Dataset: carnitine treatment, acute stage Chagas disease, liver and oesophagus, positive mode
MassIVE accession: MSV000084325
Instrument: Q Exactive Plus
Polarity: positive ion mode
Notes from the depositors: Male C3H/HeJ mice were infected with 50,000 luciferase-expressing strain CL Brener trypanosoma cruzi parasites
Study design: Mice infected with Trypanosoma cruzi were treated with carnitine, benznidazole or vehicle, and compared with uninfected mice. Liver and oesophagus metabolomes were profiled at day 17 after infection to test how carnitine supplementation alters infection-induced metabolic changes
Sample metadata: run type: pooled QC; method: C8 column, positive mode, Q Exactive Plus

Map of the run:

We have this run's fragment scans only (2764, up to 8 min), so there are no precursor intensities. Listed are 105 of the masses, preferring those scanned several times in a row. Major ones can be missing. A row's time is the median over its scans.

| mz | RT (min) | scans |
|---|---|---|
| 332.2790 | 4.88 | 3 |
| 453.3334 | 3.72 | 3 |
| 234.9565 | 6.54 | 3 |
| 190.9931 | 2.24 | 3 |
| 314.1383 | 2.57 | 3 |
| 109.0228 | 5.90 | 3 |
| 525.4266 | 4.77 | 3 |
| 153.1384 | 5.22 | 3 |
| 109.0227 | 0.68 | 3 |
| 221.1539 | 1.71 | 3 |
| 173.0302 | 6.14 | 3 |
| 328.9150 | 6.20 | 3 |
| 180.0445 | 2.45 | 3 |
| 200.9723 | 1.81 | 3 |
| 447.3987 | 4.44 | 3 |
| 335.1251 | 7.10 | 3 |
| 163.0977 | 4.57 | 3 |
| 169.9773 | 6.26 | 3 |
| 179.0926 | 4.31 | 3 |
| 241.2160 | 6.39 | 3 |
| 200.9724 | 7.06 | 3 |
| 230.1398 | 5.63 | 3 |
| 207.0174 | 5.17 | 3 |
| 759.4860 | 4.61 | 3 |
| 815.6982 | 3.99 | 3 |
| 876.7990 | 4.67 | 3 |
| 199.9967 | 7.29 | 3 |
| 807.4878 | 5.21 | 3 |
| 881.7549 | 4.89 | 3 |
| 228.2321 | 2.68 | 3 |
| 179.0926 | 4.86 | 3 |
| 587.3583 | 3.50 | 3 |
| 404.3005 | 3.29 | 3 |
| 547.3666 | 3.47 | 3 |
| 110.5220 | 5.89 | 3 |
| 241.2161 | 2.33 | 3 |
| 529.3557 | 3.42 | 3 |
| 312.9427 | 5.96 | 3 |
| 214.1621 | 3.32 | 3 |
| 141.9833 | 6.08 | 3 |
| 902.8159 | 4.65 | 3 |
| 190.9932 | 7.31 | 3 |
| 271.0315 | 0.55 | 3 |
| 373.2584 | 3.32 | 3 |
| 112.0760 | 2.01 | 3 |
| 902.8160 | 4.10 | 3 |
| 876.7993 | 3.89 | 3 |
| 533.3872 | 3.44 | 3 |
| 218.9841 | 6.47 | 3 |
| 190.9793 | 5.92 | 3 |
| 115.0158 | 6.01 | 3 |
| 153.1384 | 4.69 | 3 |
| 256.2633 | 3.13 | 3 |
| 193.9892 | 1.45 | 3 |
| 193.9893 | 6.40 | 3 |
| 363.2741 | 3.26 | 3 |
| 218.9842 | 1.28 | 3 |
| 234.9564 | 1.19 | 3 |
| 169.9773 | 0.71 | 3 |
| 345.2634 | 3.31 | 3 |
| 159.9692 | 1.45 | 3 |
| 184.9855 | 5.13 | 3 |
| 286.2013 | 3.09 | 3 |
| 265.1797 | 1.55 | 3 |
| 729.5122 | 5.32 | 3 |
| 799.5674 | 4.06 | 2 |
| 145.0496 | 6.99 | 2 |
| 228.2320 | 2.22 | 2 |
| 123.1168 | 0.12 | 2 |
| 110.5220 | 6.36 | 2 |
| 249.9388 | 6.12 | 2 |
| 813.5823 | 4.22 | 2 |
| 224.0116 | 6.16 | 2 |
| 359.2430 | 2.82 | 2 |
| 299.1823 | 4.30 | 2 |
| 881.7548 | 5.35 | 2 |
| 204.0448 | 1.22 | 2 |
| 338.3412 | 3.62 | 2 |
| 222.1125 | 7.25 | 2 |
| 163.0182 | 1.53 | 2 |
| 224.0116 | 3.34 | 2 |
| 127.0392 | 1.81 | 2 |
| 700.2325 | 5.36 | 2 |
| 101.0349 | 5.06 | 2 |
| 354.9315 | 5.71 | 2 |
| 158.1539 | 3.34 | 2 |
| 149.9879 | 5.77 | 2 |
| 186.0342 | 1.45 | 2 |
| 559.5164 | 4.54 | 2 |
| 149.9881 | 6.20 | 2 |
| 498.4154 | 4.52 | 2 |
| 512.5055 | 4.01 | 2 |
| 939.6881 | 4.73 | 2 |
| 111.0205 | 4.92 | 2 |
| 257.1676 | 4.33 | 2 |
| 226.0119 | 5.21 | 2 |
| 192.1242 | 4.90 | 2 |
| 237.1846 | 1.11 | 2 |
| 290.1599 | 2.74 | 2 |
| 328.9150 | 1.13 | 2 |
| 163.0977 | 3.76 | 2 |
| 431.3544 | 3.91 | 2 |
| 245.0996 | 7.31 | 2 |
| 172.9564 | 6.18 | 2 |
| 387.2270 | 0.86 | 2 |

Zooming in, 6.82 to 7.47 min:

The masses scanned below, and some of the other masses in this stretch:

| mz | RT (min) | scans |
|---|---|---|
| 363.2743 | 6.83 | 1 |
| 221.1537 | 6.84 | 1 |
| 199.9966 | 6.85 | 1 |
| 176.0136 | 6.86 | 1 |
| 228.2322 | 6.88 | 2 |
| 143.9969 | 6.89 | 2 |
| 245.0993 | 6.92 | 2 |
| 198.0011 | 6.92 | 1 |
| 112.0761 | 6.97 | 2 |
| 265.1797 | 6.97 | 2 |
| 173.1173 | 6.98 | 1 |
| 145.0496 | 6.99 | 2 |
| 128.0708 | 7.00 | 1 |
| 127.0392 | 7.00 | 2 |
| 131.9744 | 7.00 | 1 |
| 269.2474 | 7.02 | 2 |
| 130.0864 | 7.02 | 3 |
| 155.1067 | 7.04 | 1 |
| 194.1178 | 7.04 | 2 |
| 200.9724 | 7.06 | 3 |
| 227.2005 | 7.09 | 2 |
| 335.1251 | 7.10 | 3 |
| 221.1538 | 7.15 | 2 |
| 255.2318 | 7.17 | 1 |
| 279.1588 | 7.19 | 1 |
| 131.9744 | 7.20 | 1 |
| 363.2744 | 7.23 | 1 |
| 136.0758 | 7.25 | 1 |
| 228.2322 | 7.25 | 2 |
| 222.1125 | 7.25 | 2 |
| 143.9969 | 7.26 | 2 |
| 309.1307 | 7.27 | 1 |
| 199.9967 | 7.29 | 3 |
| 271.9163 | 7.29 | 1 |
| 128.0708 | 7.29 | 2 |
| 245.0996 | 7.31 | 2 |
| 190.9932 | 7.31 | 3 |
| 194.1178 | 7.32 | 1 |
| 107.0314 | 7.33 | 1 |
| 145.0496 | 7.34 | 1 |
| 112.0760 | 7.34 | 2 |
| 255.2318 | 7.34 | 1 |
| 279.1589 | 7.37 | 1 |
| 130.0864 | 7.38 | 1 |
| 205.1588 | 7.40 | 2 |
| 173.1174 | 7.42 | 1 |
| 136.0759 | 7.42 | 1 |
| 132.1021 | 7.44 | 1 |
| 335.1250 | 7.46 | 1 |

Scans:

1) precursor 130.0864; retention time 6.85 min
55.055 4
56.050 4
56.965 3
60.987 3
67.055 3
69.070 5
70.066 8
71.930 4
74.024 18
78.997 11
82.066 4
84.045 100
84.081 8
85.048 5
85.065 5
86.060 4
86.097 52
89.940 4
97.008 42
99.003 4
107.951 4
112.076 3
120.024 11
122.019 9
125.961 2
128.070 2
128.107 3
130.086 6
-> Ion formula C6H12NO2+; adduct and structure open.
Assigned peaks: 56.050 C3H6N+ loss of C3H6O2 | 69.070 C5H9+ loss of CH3NO2 | 70.066 C4H8N+ loss of C2H4O2 | 74.024 C2H4NO2+ loss of C4H8 | 82.066 C5H8N+ loss of CH4O2 | 84.045 C4H6NO+ loss of C2H6O | 84.081 C5H10N+ loss of CH2O2 | 85.065 C5H9O+ loss of CH3NO | 86.097 C5H12N+ loss of CO2 | 130.086 C6H12NO2+ precursor

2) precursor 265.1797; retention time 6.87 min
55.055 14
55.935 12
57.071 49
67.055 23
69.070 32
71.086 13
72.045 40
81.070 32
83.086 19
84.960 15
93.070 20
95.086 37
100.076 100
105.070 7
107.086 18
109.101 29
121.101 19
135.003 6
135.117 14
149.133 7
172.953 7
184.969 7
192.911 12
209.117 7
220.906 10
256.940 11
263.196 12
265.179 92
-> Tentative composition C16H25O3+. This spectrum alone may not be enough to confirm it.
Assigned peaks: 55.055 C4H7+ | 57.071 C4H9+ | 67.055 C5H7+ loss of C11H18O3 | 69.070 C5H9+ loss of C11H16O3 | 71.086 C5H11+ loss of C11H14O3 | 81.070 C6H9+ loss of C10H16O3 | 83.086 C6H11+ loss of C10H14O3 | 93.070 C7H9+ loss of C9H16O3 | 95.086 C7H11+ loss of C9H14O3 | 105.070 C8H9+ loss of C8H16O3 | 107.086 C8H11+ loss of C8H14O3 | 109.101 C8H13+ loss of C8H12O3 | 121.101 C9H13+ loss of C7H12O3 | 135.117 C10H15+ loss of C6H10O3 | 149.133 C11H17+ loss of C5H8O3 | 209.117 C12H17O3+ loss of C4H8 | 265.179 C16H25O3+ precursor

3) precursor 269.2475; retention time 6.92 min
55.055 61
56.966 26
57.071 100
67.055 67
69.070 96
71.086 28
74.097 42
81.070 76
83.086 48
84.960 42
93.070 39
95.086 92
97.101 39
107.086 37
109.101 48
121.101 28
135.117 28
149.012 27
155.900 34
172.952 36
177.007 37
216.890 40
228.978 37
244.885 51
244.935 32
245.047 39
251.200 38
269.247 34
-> Ion C17H33O2+, likely [M+H]+ of C17H32O2; structure open.
Assigned peaks: 55.055 C4H7+ | 57.071 C4H9+ | 67.055 C5H7+ | 69.070 C5H9+ | 71.086 C5H11+ loss of C12H22O2 | 81.070 C6H9+ loss of C11H24O2 | 83.086 C6H11+ loss of C11H22O2 | 93.070 C7H9+ | 95.086 C7H11+ loss of C10H22O2 | 97.101 C7H13+ loss of C10H20O2 | 107.086 C8H11+ | 109.101 C8H13+ loss of C9H20O2 | 121.101 C9H13+ | 135.117 C10H15+ | 269.247 C17H33O2+ precursor

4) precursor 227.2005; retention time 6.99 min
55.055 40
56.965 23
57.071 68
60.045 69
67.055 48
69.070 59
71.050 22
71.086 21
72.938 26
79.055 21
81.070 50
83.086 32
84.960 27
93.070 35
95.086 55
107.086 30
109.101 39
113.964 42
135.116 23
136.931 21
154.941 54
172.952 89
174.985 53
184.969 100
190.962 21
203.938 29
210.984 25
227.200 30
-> Ion C14H27O2+, likely [M+H]+ of C14H26O2; structure open. Much of the strong signal is not assigned to this ion.

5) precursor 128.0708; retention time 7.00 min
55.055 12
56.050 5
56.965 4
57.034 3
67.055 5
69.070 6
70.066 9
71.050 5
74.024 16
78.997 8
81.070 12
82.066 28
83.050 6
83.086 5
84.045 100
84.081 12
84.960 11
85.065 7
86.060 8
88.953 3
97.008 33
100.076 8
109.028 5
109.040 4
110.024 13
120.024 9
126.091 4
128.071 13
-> Ion formula C6H10NO2+; adduct and structure open.
Assigned peaks: 55.055 C4H7+ loss of C2H3NO2 | 56.050 C3H6N+ loss of C3H4O2 | 67.055 C5H7+ loss of CH3NO2 | 69.070 C5H9+ loss of CHNO2 | 70.066 C4H8N+ loss of C2H2O2 | 71.050 C4H7O+ loss of C2H3NO | 74.024 C2H4NO2+ loss of C4H6 | 82.066 C5H8N+ loss of CH2O2 | 83.050 C5H7O+ loss of CH3NO | 84.045 C4H6NO+ loss of C2H4O | 84.081 C5H10N+ loss of CO2 | 85.065 C5H9O+ loss of HNCO | 86.060 C4H8NO+ loss of C2H2O | 100.076 C5H10NO+ loss of CO | 128.071 C6H10NO2+ precursor

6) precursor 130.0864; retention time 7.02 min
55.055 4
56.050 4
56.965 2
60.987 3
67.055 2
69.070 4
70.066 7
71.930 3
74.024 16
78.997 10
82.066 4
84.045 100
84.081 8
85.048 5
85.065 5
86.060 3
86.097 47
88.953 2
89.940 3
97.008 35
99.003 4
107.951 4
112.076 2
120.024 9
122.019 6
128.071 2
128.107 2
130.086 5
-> Ion formula C6H12NO2+; adduct and structure open.
Assigned peaks: 70.066 C4H8N+ loss of C2H4O2 | 74.024 C2H4NO2+ loss of C4H8 | 82.066 C5H8N+ loss of CH4O2 | 84.045 C4H6NO+ loss of C2H6O | 84.081 C5H10N+ loss of CH2O2 | 85.065 C5H9O+ loss of CH3NO | 86.097 C5H12N+ loss of CO2 | 130.086 C6H12NO2+ precursor

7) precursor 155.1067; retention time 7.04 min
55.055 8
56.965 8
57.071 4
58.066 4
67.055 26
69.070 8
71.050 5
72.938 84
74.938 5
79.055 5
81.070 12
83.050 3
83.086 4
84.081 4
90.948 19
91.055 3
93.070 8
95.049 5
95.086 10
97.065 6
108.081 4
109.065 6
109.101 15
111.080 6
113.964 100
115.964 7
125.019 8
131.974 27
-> Ion C9H15O2+, likely [M+H]+ of C9H14O2; structure open. Much of the strong signal is not assigned to this ion.

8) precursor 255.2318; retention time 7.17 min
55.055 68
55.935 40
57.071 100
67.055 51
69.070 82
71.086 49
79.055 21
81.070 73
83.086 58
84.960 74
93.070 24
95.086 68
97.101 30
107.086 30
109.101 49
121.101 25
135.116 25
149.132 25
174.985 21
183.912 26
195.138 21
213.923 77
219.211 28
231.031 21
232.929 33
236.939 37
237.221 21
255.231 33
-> Ion formula C16H31O2+; adduct and structure open.
Assigned peaks: 55.055 C4H7+ | 57.071 C4H9+ loss of C12H22O2 | 67.055 C5H7+ loss of C11H24O2 | 69.070 C5H9+ loss of C11H22O2 | 71.086 C5H11+ loss of C11H20O2 | 79.055 C6H7+ | 81.070 C6H9+ loss of C10H22O2 | 83.086 C6H11+ loss of C10H20O2 | 93.070 C7H9+ | 95.086 C7H11+ loss of C9H20O2 | 97.101 C7H13+ loss of C9H18O2 | 107.086 C8H11+ | 109.101 C8H13+ loss of C8H18O2 | 121.101 C9H13+ | 135.116 C10H15+ | 219.211 C16H27+ loss of 2 H2O | 237.221 C16H29O+ loss of H2O | 255.231 C16H31O2+ precursor

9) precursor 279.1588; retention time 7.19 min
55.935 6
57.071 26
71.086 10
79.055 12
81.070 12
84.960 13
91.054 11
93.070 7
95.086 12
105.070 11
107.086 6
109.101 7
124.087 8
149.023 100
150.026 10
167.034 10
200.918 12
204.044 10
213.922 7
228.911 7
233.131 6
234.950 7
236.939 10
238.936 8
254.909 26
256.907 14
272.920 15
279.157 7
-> Ion formula C16H23O4+; adduct and structure open.
Assigned peaks: 57.071 C4H9+ | 71.086 C5H11+ | 79.055 C6H7+ | 81.070 C6H9+ loss of C10H14O4 | 91.054 C7H7+ loss of C9H16O4 | 93.070 C7H9+ loss of C9H14O4 | 95.086 C7H11+ loss of C9H12O4 | 105.070 C8H9+ loss of C8H14O4 | 107.086 C8H11+ loss of C8H12O4 | 109.101 C8H13+ loss of C8H10O4 | 149.023 C8H5O3+ loss of C8H18O | 167.034 C8H7O4+ loss of C8H16 | 279.157 C16H23O4+ precursor
Candidates for C16H22O4 [M+H]+, with the chance of each: Octyl hydrogen phthalate, CCCCCCCCOC(=O)c1ccccc1C(=O)O (0.07) | Dibutyl phthalate, CCCCOC(=O)c1ccccc1C(=O)OCCCC (0.04) | Diisobutyl phthalate, CC(C)COC(=O)c1ccccc1C(=O)OCC(C)C (0.04) | none of these (0.85)

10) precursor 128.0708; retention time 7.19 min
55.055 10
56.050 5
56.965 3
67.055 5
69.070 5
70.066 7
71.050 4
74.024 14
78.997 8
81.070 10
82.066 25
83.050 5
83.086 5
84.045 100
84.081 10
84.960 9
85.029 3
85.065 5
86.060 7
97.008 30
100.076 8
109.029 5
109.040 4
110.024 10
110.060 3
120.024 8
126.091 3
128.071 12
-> Ion formula C6H10NO2+; adduct and structure open.
Assigned peaks: 55.055 C4H7+ loss of C2H3NO2 | 56.050 C3H6N+ loss of C3H4O2 | 67.055 C5H7+ loss of CH3NO2 | 69.070 C5H9+ loss of CHNO2 | 70.066 C4H8N+ loss of C2H2O2 | 71.050 C4H7O+ loss of C2H3NO | 74.024 C2H4NO2+ loss of C4H6 | 82.066 C5H8N+ loss of CH2O2 | 83.050 C5H7O+ loss of CH3NO | 84.045 C4H6NO+ loss of C2H4O | 84.081 C5H10N+ loss of CO2 | 85.065 C5H9O+ loss of HNCO | 86.060 C4H8NO+ loss of C2H2O | 100.076 C5H10NO+ loss of CO | 128.071 C6H10NO2+ precursor

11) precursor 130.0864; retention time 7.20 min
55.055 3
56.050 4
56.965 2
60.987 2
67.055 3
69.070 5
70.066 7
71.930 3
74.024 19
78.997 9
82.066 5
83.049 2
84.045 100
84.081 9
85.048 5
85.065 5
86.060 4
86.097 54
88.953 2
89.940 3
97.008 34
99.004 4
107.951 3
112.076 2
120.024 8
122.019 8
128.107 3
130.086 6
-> Ion formula C6H12NO2+; adduct and structure open.
Assigned peaks: 69.070 C5H9+ loss of CH3NO2 | 70.066 C4H8N+ loss of C2H4O2 | 74.024 C2H4NO2+ loss of C4H8 | 82.066 C5H8N+ loss of CH4O2 | 84.045 C4H6NO+ loss of C2H6O | 84.081 C5H10N+ loss of CH2O2 | 85.065 C5H9O+ loss of CH3NO | 86.097 C5H12N+ loss of CO2 | 130.086 C6H12NO2+ precursor

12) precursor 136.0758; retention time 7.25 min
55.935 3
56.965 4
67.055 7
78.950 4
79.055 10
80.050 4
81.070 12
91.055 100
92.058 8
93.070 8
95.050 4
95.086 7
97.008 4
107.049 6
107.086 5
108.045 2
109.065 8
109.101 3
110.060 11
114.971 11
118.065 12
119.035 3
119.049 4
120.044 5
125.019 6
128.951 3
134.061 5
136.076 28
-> Ion formula C8H10NO+; adduct and structure open.
Assigned peaks: 67.055 C5H7+ loss of C3H3NO | 79.055 C6H7+ loss of C2H3NO | 81.070 C6H9+ loss of C2HNO | 91.055 C7H7+ loss of CH3NO | 93.070 C7H9+ loss of HNCO | 107.049 C7H7O+ loss of CH3N | 109.065 C7H9O+ loss of HCN | 110.060 C6H8NO+ loss of C2H2 | 118.065 C8H8N+ loss of H2O | 120.044 C7H6NO+ loss of CH4 | 136.076 C8H10NO+ precursor

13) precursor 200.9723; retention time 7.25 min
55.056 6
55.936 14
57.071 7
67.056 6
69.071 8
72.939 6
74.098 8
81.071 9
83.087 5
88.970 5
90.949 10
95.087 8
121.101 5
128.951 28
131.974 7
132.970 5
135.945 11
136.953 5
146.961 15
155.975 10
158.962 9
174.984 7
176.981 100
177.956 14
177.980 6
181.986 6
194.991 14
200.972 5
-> Likely inorganic or metal-containing ion.

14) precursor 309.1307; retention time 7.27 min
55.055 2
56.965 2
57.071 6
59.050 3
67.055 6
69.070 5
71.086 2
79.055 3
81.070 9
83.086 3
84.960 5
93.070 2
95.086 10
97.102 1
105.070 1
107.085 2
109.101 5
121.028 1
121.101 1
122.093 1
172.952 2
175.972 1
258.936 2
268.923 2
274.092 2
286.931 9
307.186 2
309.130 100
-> Ion formula C12H17N6O4+; adduct and structure open. This ion alone may not settle the call.
Assigned peaks: 55.055 C4H7+ | 57.071 C4H9+ | 59.050 C3H7O+ | 67.055 C5H7+ | 69.070 C5H9+ | 71.086 C5H11+ | 79.055 C6H7+ | 81.070 C6H9+ | 83.086 C6H11+ | 93.070 C7H9+ | 95.086 C7H11+ | 105.070 C8H9+ | 107.085 C8H11+ | 109.101 C8H13+ | 121.028 C7H5O2+ loss of C5H12N6O2 | 122.093 C3H12N3O2+ loss of C9H5N3O2 | 309.130 C12H17N6O4+ precursor

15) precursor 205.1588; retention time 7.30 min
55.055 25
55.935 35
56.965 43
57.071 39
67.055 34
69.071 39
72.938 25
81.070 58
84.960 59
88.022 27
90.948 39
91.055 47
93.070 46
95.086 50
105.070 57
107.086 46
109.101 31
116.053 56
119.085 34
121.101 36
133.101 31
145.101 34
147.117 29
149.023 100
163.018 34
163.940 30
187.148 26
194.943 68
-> Ion C14H21O+, likely [M+H]+ of C14H20O; structure open.
Assigned peaks: 55.055 C4H7+ loss of C10H14O | 57.071 C4H9+ loss of C10H12O | 67.055 C5H7+ loss of C9H14O | 69.071 C5H9+ loss of C9H12O | 81.070 C6H9+ loss of C8H12O | 91.055 C7H7+ loss of C7H14O | 93.070 C7H9+ loss of C7H12O | 95.086 C7H11+ loss of C7H10O | 105.070 C8H9+ loss of C6H12O | 107.086 C8H11+ loss of C6H10O | 109.101 C8H13+ loss of C6H8O | 119.085 C9H11+ loss of C5H10O | 121.101 C9H13+ loss of C5H8O | 133.101 C10H13+ loss of C4H8O | 145.101 C11H13+ loss of C3H8O | 147.117 C11H15+ loss of C3H6O | 187.148 C14H19+ loss of H2O

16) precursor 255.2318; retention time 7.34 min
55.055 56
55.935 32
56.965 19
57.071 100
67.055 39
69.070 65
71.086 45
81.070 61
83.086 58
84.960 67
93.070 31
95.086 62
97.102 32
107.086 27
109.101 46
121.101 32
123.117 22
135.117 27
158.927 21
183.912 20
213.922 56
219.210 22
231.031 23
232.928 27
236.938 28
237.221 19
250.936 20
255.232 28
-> Ion formula C16H31O2+; adduct and structure open.
Assigned peaks: 55.055 C4H7+ | 57.071 C4H9+ loss of C12H22O2 | 67.055 C5H7+ loss of C11H24O2 | 69.070 C5H9+ loss of C11H22O2 | 71.086 C5H11+ loss of C11H20O2 | 81.070 C6H9+ loss of C10H22O2 | 83.086 C6H11+ loss of C10H20O2 | 93.070 C7H9+ | 95.086 C7H11+ loss of C9H20O2 | 97.102 C7H13+ loss of C9H18O2 | 107.086 C8H11+ | 109.101 C8H13+ loss of C8H18O2 | 121.101 C9H13+ | 123.117 C9H15+ loss of C7H16O2 | 135.117 C10H15+ | 219.210 C16H27+ loss of 2 H2O | 237.221 C16H29O+ loss of H2O | 255.232 C16H31O2+ precursor

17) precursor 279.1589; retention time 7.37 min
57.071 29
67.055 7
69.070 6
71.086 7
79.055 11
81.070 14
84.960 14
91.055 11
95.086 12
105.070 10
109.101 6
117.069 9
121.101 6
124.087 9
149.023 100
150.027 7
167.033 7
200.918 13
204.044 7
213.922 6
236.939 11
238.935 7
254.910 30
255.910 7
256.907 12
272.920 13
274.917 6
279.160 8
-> Ion formula C16H23O4+; adduct and structure open. Likely class: Benzene and substituted derivatives.
Assigned peaks: 57.071 C4H9+ | 67.055 C5H7+ | 69.070 C5H9+ | 71.086 C5H11+ | 79.055 C6H7+ | 81.070 C6H9+ loss of C10H14O4 | 91.055 C7H7+ loss of C9H16O4 | 95.086 C7H11+ loss of C9H12O4 | 105.070 C8H9+ loss of C8H14O4 | 109.101 C8H13+ loss of C8H10O4 | 117.069 C9H9+ loss of C7H14O4 | 121.101 C9H13+ loss of C7H10O4 | 149.023 C8H5O3+ loss of C8H18O | 167.033 C8H7O4+ loss of C8H16 | 279.160 C16H23O4+ precursor
Candidates for C16H22O4 [M+H]+, with the chance of each: Octyl hydrogen phthalate, CCCCCCCCOC(=O)c1ccccc1C(=O)O (0.22) | Dibutyl phthalate, CCCCOC(=O)c1ccccc1C(=O)OCCCC (0.05) | Diisobutyl phthalate, CC(C)COC(=O)c1ccccc1C(=O)OCC(C)C (0.03) | none of these (0.70)

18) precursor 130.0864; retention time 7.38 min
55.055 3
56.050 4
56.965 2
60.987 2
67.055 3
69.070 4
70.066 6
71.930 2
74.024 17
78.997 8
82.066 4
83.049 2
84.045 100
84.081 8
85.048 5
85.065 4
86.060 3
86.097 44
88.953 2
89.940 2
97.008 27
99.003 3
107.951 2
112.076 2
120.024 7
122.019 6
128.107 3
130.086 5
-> Ion formula C6H12NO2+; adduct and structure open.
Assigned peaks: 56.050 C3H6N+ loss of C3H6O2 | 70.066 C4H8N+ loss of C2H4O2 | 74.024 C2H4NO2+ loss of C4H8 | 82.066 C5H8N+ loss of CH4O2 | 84.045 C4H6NO+ loss of C2H6O | 84.081 C5H10N+ loss of CH2O2 | 85.065 C5H9O+ loss of CH3NO | 86.097 C5H12N+ loss of CO2 | 130.086 C6H12NO2+ precursor

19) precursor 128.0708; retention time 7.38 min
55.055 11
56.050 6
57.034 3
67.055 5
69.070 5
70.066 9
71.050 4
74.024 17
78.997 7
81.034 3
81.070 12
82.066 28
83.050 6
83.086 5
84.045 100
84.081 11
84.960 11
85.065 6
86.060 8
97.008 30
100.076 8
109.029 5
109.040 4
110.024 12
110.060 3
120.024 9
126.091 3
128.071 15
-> Ion formula C6H10NO2+; adduct and structure open.
Assigned peaks: 55.055 C4H7+ loss of C2H3NO2 | 56.050 C3H6N+ loss of C3H4O2 | 67.055 C5H7+ loss of CH3NO2 | 69.070 C5H9+ loss of CHNO2 | 70.066 C4H8N+ loss of C2H2O2 | 71.050 C4H7O+ loss of C2H3NO | 74.024 C2H4NO2+ loss of C4H6 | 82.066 C5H8N+ loss of CH2O2 | 83.050 C5H7O+ loss of CH3NO | 84.045 C4H6NO+ loss of C2H4O | 84.081 C5H10N+ loss of CO2 | 85.065 C5H9O+ loss of HNCO | 86.060 C4H8NO+ loss of C2H2O | 100.076 C5H10NO+ loss of CO | 128.071 C6H10NO2+ precursor

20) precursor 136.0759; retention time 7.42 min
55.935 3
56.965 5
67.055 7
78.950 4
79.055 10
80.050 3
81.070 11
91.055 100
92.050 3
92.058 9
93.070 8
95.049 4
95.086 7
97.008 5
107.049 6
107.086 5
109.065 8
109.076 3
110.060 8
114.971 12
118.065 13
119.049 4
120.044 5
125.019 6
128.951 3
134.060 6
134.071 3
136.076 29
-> Ion formula C8H10NO+; adduct and structure open.
Assigned peaks: 67.055 C5H7+ loss of C3H3NO | 79.055 C6H7+ loss of C2H3NO | 81.070 C6H9+ loss of C2HNO | 91.055 C7H7+ loss of CH3NO | 93.070 C7H9+ loss of HNCO | 107.049 C7H7O+ loss of CH3N | 109.065 C7H9O+ loss of HCN | 110.060 C6H8NO+ loss of C2H2 | 118.065 C8H8N+ loss of H2O | 120.044 C7H6NO+ loss of CH4 | 136.076 C8H10NO+ precursor

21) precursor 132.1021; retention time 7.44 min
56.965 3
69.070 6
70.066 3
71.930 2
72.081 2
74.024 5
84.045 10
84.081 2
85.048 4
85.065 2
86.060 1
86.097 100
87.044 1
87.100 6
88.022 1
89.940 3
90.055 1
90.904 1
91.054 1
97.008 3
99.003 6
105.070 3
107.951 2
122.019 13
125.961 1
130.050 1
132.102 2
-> Ion C6H14NO2+, likely [M+H]+ of C6H13NO2; structure open. Likely class: Carboxylic acids and derivatives.
Assigned peaks: 69.070 C5H9+ loss of CH5NO2 | 74.024 C2H4NO2+ loss of C4H10 | 84.045 C4H6NO+ | 86.097 C5H12N+ loss of CH2O2 | 132.102 C6H14NO2+ precursor
Candidates for C6H13NO2 [M+H]+, with the chance of each: Leucine, CC(C)CC(N)C(=O)O (0.29) | Isoleucine, CCC(C)C(N)C(=O)O (0.13) | Norleucine, CCCCC(N)C(=O)O (0.03) | none of these (0.55)

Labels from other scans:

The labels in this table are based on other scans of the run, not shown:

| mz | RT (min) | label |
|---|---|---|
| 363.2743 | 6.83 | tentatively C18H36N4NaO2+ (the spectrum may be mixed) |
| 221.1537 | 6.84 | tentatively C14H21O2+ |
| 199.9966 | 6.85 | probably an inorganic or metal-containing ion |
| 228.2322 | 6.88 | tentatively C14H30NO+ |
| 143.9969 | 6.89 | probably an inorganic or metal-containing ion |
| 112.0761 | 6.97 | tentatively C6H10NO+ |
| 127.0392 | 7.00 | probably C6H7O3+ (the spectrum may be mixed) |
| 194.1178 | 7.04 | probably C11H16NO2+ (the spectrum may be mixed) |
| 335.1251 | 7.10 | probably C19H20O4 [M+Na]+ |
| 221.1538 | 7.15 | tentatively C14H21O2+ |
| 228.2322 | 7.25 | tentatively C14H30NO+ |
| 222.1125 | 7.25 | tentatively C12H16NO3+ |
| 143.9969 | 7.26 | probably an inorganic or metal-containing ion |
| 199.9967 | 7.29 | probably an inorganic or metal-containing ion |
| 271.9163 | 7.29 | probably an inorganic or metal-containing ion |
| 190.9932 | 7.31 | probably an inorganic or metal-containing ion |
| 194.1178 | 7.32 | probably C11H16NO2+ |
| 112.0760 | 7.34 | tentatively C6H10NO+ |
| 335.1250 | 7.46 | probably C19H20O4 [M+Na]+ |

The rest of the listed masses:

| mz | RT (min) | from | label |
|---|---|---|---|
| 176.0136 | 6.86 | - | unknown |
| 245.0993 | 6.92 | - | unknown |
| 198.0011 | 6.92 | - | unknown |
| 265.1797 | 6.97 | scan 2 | tentatively C16H25O3+ |
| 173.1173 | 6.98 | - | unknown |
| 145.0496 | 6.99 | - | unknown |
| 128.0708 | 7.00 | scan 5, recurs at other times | C6H10NO2+ (perhaps background, or a peak's tail) |
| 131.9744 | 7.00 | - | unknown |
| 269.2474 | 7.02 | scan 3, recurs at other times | probably C17H32O2 [M+H]+ (perhaps background, or a peak's tail) |
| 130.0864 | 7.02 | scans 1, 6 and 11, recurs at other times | C6H12NO2+ (perhaps background, or a peak's tail) |
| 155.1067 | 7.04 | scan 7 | probably C9H14O2 [M+H]+ (the spectrum may be mixed) |
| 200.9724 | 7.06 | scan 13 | probably an inorganic or metal-containing ion |
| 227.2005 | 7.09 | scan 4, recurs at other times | probably C14H26O2 [M+H]+ (the spectrum may be mixed) (perhaps background, or a peak's tail) |
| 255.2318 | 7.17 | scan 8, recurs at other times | C16H31O2+ (perhaps background, or a peak's tail) |
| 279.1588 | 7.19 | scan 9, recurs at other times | C16H23O4+ (perhaps background, or a peak's tail) |
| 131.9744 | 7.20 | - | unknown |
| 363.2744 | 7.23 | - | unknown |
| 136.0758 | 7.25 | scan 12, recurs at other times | C8H10NO+ (perhaps background, or a peak's tail) |
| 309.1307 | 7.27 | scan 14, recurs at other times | probably C12H17N6O4+ (perhaps background, or a peak's tail) |
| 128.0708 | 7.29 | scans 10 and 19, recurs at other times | C6H10NO2+ (perhaps background, or a peak's tail) |
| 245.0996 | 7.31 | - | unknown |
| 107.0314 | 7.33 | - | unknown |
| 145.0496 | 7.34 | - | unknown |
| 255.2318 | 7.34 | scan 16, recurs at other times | C16H31O2+ (perhaps background, or a peak's tail) |
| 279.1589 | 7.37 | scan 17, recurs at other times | C16H23O4+ (perhaps background, or a peak's tail) |
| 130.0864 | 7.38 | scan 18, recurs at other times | C6H12NO2+ (perhaps background, or a peak's tail) |
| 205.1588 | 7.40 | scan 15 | probably C14H20O [M+H]+ |
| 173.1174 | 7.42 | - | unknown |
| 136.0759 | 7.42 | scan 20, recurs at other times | C8H10NO+ (perhaps background, or a peak's tail) |
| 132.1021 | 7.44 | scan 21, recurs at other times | probably C6H13NO2 [M+H]+ (perhaps background, or a peak's tail) |